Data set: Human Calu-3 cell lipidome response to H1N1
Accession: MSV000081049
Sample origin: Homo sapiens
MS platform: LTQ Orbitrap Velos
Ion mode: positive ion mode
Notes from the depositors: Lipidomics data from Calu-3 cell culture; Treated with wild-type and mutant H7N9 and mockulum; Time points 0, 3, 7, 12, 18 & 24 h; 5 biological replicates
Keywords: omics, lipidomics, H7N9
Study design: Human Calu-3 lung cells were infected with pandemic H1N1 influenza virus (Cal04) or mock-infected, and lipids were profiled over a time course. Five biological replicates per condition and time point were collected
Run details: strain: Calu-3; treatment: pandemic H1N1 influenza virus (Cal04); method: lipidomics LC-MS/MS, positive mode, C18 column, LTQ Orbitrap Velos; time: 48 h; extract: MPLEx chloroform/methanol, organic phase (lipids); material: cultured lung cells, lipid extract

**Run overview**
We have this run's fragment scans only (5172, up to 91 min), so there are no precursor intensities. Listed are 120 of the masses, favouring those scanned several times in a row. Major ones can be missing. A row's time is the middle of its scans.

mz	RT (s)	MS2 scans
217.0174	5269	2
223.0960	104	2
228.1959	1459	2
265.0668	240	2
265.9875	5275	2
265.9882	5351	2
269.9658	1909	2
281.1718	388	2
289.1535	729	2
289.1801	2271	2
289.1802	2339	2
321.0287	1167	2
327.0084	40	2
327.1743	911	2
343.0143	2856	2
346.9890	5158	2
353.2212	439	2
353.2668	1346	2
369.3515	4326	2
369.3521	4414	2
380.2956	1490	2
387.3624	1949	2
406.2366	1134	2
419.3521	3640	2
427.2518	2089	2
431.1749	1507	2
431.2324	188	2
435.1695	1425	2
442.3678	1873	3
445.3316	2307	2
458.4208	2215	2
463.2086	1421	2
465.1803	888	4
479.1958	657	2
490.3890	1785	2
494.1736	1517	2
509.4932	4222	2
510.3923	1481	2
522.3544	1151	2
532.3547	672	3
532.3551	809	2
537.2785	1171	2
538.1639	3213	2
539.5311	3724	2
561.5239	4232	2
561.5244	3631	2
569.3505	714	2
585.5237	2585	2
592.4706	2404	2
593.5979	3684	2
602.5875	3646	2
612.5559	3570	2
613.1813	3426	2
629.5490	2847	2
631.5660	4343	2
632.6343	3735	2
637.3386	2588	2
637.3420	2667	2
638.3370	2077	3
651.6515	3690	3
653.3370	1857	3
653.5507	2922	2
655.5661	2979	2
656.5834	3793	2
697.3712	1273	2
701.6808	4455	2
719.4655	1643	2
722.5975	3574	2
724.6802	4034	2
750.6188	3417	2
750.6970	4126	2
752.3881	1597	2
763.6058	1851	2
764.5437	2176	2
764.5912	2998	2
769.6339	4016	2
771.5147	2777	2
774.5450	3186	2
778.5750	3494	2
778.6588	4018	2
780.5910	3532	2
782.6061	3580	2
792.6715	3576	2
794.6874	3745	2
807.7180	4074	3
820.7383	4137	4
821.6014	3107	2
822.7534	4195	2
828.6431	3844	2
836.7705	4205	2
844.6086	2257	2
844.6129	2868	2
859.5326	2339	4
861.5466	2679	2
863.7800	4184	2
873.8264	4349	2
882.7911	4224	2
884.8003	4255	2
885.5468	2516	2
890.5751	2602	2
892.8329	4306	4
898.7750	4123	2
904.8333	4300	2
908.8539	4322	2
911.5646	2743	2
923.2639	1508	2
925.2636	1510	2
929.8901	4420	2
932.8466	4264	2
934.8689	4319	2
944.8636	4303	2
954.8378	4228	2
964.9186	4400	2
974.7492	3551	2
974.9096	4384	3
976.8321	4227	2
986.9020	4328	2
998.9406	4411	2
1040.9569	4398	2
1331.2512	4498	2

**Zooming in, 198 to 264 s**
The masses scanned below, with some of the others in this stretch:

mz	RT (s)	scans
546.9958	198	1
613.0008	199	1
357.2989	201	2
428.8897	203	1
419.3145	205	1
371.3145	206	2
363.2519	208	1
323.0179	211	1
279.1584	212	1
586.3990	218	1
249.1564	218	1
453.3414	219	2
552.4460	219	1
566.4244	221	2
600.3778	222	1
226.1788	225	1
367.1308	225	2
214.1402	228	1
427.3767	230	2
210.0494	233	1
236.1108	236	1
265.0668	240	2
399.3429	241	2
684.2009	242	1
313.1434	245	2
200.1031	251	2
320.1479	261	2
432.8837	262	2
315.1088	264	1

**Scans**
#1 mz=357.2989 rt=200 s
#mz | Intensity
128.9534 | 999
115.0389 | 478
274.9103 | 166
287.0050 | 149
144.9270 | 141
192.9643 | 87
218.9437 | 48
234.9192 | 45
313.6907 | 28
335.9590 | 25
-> C21H41O4+; most likely C21H40O4 as [M+H]+. No structure assigned. Some main peaks are unassigned, so the spectrum may be mixed.

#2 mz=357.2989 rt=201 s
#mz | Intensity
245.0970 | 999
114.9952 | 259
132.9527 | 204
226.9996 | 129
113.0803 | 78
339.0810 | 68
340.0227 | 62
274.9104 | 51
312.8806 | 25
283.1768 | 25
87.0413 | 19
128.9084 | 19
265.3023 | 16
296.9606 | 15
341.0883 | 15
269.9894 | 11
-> Tentative composition C21H41O4+. A better scan would help confirm this. Some main peaks are unassigned, so the spectrum may be mixed.

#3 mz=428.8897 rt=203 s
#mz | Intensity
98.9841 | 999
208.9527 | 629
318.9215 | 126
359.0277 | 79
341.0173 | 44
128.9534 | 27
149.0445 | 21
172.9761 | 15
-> [M+H]+ of C9H15Cl6O4P; probably Tris(1,3-dichloro-2-propyl) phosphate, O=P(OC(CCl)CCl)(OC(CCl)CCl)OC(CCl)CCl or a near isomer. Confidence 0.77. Class: Organic phosphoric acids and derivatives.
Fragment ions: m/z 208.9527 C3H8Cl2O4P+
Candidates for C9H15Cl6O4P [M+H]+, with the chance of each: Tris(1,3-dichloro-2-propyl) phosphate, O=P(OC(CCl)CCl)(OC(CCl)CCl)OC(CCl)CCl: 40%; something else: 60%

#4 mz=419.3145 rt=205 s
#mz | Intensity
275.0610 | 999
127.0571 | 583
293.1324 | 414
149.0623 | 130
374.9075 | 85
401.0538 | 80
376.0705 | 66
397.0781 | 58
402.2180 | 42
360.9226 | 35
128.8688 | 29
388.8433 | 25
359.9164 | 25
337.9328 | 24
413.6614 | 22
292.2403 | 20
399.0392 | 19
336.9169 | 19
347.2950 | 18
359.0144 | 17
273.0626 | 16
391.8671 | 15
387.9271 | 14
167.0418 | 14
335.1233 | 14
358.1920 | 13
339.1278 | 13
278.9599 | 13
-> Tentative composition C26H43O4+. A better scan would help confirm this. Some main peaks are unassigned, so the spectrum may be mixed.

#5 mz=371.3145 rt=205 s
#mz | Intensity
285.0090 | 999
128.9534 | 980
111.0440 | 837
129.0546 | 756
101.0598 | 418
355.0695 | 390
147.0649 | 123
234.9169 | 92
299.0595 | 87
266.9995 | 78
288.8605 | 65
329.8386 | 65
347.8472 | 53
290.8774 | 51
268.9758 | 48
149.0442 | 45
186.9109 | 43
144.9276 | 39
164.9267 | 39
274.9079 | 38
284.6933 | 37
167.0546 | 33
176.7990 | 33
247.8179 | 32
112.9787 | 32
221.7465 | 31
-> Composition C22H43O4+; not identified further. A better scan would help confirm this. Some main peaks are unassigned, so the spectrum may be mixed.

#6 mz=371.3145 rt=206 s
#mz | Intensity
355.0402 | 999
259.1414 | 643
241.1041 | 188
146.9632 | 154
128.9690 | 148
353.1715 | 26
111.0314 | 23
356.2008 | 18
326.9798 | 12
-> Tentative composition C22H43O4+. A better scan would help confirm this. Some main peaks are unassigned, so the spectrum may be mixed.

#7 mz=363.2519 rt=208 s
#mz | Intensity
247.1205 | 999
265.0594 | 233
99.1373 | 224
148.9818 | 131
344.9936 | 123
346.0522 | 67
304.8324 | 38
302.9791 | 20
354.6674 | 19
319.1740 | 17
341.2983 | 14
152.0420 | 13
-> Tentative composition C22H35O4+. A better scan would help confirm this. Some main peaks are unassigned, so the spectrum may be mixed.

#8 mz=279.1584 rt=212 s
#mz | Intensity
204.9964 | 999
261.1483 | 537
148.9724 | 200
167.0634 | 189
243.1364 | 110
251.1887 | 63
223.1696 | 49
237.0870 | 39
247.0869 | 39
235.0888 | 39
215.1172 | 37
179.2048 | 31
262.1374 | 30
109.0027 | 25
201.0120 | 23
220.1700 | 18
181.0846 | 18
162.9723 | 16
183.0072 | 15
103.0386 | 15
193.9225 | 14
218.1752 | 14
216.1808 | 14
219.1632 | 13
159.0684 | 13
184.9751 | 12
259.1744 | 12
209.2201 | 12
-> Tentative composition C16H23O4+. Some main peaks are unassigned, so the spectrum may be mixed.

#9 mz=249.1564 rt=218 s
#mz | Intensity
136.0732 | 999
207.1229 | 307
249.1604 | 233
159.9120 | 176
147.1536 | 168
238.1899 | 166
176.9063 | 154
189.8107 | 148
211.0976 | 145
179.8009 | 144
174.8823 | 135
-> Composition C12H22N2NaO2+; not identified further. A better scan would help confirm this. Confidence 0.92.
Fragment ions: m/z 136.0732 C6H11NNaO+

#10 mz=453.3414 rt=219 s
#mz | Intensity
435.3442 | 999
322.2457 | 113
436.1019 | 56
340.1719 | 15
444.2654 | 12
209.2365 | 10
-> Tentative composition C24H45N4O4+. A better scan would help confirm this. Some main peaks are unassigned, so the spectrum may be mixed.

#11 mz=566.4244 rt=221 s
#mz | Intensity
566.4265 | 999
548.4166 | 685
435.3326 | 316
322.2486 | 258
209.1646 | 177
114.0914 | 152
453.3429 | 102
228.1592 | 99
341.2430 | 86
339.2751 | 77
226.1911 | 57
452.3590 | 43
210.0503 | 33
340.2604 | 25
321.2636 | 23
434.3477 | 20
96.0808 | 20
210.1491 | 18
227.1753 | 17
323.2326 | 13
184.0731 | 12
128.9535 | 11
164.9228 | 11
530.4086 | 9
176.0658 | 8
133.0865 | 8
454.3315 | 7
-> [M+H]+ of C30H55N5O5; best candidate, uncertain: O=C1CCCCCNC(=O)CCCCCNC(=O)CCCCCNC(=O)CCCCCNC(=O)CCCCCN1. Confidence 0.58.
Fragment ions: m/z 566.4265 precursor; m/z 548.4166 C30H54N5O4+; m/z 453.3429 C24H45N4O4+; m/z 452.3590 C24H46N5O3+; m/z 435.3326 C24H43N4O3+; m/z 341.2430 C18H33N2O4+; m/z 339.2751 C18H35N4O2+; m/z 322.2486 C18H32N3O2+; m/z 228.1592 C12H22NO3+; m/z 226.1911 C12H24N3O+; m/z 210.0503 C8H8N3O4+; m/z 209.1646 C12H21N2O+; m/z 114.0914 C6H12NO+
Candidates for C30H55N5O5 [M+H]+, with the chance of each: O=C1CCCCCNC(=O)CCCCCNC(=O)CCCCCNC(=O)CCCCCNC(=O)CCCCCN1: 58%; something else: 42%

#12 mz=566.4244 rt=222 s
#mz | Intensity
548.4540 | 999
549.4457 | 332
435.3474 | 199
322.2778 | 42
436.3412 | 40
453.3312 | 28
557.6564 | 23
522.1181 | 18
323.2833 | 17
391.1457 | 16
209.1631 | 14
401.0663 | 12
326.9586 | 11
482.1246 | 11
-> Tentative composition C30H56N5O5+. A better scan would help confirm this. Some main peaks are unassigned, so the spectrum may be mixed.

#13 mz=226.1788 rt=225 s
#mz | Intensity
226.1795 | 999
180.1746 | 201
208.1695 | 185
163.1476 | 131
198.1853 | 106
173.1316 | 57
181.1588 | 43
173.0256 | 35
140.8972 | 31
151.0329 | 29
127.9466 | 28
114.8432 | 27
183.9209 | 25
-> C13H24NO2+; most likely C13H23NO2 as [M+H]+. No structure assigned. Confidence 0.78.
Fragment ions: m/z 226.1795 precursor; m/z 208.1695 C13H22NO+; m/z 198.1853 C12H24NO+; m/z 181.1588 C12H21O+; m/z 180.1746 C12H22N+; m/z 173.1316 C13H17+; m/z 163.1476 C12H19+

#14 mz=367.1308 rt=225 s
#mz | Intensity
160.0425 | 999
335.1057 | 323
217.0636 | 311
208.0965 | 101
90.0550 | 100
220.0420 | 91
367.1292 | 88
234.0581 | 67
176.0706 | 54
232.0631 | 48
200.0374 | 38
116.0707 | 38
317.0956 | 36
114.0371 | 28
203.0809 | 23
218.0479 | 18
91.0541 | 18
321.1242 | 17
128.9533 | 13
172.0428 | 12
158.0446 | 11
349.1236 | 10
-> Likely COC(=O)C(NC(=O)Cc1ccccc1)C1NC(C(=O)O)C(C)(C)S1 (C17H22N2O5S, [M+H]+). Confidence 0.72. Class: Carboxylic acids and derivatives.
Fragment ions: m/z 367.1292 precursor; m/z 335.1057 C16H19N2O4S+; m/z 234.0581 C12H12NO2S+; m/z 220.0420 C11H10NO2S+; m/z 208.0965 C11H14NO3+ (piece *C(NC(=O)Cc1ccccc1)C(=O)OC); m/z 176.0706 C10H10NO2+; m/z 160.0425 C6H10NO2S+ (piece *C1NC(C(=O)O)C(C)(C)S1); m/z 90.0550 C3H8NO2+
Candidates for C17H22N2O5S [M+H]+, with the chance of each: COC(=O)C(NC(=O)Cc1ccccc1)C1NC(C(=O)O)C(C)(C)S1: 72%; something else: 28%

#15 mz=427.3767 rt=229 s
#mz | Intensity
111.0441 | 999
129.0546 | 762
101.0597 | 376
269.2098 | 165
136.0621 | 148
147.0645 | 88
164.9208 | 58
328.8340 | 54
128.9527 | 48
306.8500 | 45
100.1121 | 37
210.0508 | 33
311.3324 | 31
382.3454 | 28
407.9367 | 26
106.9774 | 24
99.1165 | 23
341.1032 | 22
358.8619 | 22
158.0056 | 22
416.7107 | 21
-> C26H51O4+; most likely C26H50O4 as [M+H]+. No structure assigned. Confidence 0.97.
Fragment ions: m/z 269.2098 C16H29O3+; m/z 147.0645 C6H11O4+; m/z 129.0546 C6H9O3+; m/z 111.0441 C6H7O2+; m/z 101.0597 C5H9O2+
Candidates for C26H50O4 [M+H]+, with the chance of each: bis(8-methylnonyl) hexanedioate, CC(C)CCCCCCCOC(=O)CCCCC(=O)OCCCCCCCC(C)C: 21%; didecyl hexanedioate, CCCCCCCCCCOC(=O)CCCCC(=O)OCCCCCCCCCC: 8%; bis(5-methyl-2-propan-2-ylhexyl) hexanedioate, CC(C)CCC(COC(=O)CCCCC(=O)OCC(CCC(C)C)C(C)C)C(C)C: 3%; something else: 68%

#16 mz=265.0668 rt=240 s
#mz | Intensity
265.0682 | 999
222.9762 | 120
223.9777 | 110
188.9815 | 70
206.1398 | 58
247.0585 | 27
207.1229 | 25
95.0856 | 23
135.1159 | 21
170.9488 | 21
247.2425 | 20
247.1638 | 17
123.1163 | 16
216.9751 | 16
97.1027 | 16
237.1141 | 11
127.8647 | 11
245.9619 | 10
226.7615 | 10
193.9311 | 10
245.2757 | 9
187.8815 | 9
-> Low-mass fragments fit 95.0856 C7H11+. Formula: undetermined. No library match.

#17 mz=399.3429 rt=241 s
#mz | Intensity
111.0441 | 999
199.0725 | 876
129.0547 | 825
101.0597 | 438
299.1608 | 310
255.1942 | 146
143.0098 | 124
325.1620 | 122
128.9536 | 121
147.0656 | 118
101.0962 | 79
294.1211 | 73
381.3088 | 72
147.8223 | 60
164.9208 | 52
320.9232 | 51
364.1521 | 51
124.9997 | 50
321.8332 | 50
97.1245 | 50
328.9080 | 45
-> Low-mass fragments fit 129.0547 C6H9O3+, 111.0441 C6H7O2+, 101.0962 C6H13O+, 101.0597 C5H9O2+. Formula: undetermined. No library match.

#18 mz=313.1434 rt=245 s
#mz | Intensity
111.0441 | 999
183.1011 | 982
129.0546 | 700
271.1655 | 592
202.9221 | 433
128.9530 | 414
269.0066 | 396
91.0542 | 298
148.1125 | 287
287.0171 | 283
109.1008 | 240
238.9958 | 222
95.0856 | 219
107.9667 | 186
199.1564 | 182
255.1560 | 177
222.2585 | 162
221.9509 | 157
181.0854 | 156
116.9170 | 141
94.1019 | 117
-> Tentative composition C19H21O4+. The call may need more than this one scan.

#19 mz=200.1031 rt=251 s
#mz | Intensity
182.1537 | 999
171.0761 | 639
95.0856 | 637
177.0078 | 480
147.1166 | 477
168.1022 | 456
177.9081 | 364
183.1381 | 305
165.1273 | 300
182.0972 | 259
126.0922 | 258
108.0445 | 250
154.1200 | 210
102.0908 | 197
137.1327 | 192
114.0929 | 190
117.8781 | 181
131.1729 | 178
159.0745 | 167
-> Low-mass fragments fit 171.0761 C7H11N2O3+, 147.1166 C11H15+, 126.0922 C7H12NO+, 108.0445 C6H6NO+, 95.0856 C7H11+. Formula: undetermined. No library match.

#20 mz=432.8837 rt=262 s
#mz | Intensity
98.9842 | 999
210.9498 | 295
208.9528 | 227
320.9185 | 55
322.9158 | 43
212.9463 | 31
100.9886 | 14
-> Likely inorganic or metal-containing ion. Confidence 0.80.

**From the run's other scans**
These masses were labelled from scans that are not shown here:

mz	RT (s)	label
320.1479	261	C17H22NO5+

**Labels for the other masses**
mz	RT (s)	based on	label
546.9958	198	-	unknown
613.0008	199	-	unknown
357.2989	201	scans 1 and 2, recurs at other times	probably C21H40O4 [M+H]+ (the spectrum may be mixed) (perhaps background, or a peak's tail)
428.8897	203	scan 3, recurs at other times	likely Tris(1,3-dichloro-2-propyl) phosphate or an isomer, C9H15Cl6O4P [M+H]+, usually a lab contaminant (perhaps background, or a peak's tail)
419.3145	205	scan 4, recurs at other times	tentatively C26H43O4+ (the spectrum may be mixed) (perhaps background, or a peak's tail)
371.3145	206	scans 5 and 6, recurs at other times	probably C22H43O4+ (the spectrum may be mixed) (perhaps background, or a peak's tail)
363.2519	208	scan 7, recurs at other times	tentatively C22H35O4+ (the spectrum may be mixed) (perhaps background, or a peak's tail)
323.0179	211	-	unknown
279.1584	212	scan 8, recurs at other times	tentatively C16H23O4+ (the spectrum may be mixed) (perhaps background, or a peak's tail)
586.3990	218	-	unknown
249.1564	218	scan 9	probably C12H22N2NaO2+
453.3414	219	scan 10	tentatively C24H45N4O4+ (the spectrum may be mixed)
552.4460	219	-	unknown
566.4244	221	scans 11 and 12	tentatively O=C1CCCCCNC(=O)CCCCCNC(=O)CCCCCNC(=O)CCCCCNC(=O)CCCCCN1, C30H55N5O5 [M+H]+, usually a lab contaminant
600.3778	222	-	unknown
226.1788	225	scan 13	probably C13H23NO2 [M+H]+
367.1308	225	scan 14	likely COC(=O)C(NC(=O)Cc1ccccc1)C1NC(C(=O)O)C(C)(C)S1, C17H22N2O5S [M+H]+
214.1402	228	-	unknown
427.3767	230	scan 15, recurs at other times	probably C26H50O4 [M+H]+ (perhaps background, or a peak's tail)
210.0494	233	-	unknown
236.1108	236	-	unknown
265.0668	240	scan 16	unknown
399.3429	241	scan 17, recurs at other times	unknown (perhaps background, or a peak's tail)
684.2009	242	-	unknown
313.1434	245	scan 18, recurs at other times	tentatively C19H21O4+ (perhaps background, or a peak's tail)
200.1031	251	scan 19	unknown
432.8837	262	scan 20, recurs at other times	probably an inorganic or metal-containing ion (perhaps background, or a peak's tail)
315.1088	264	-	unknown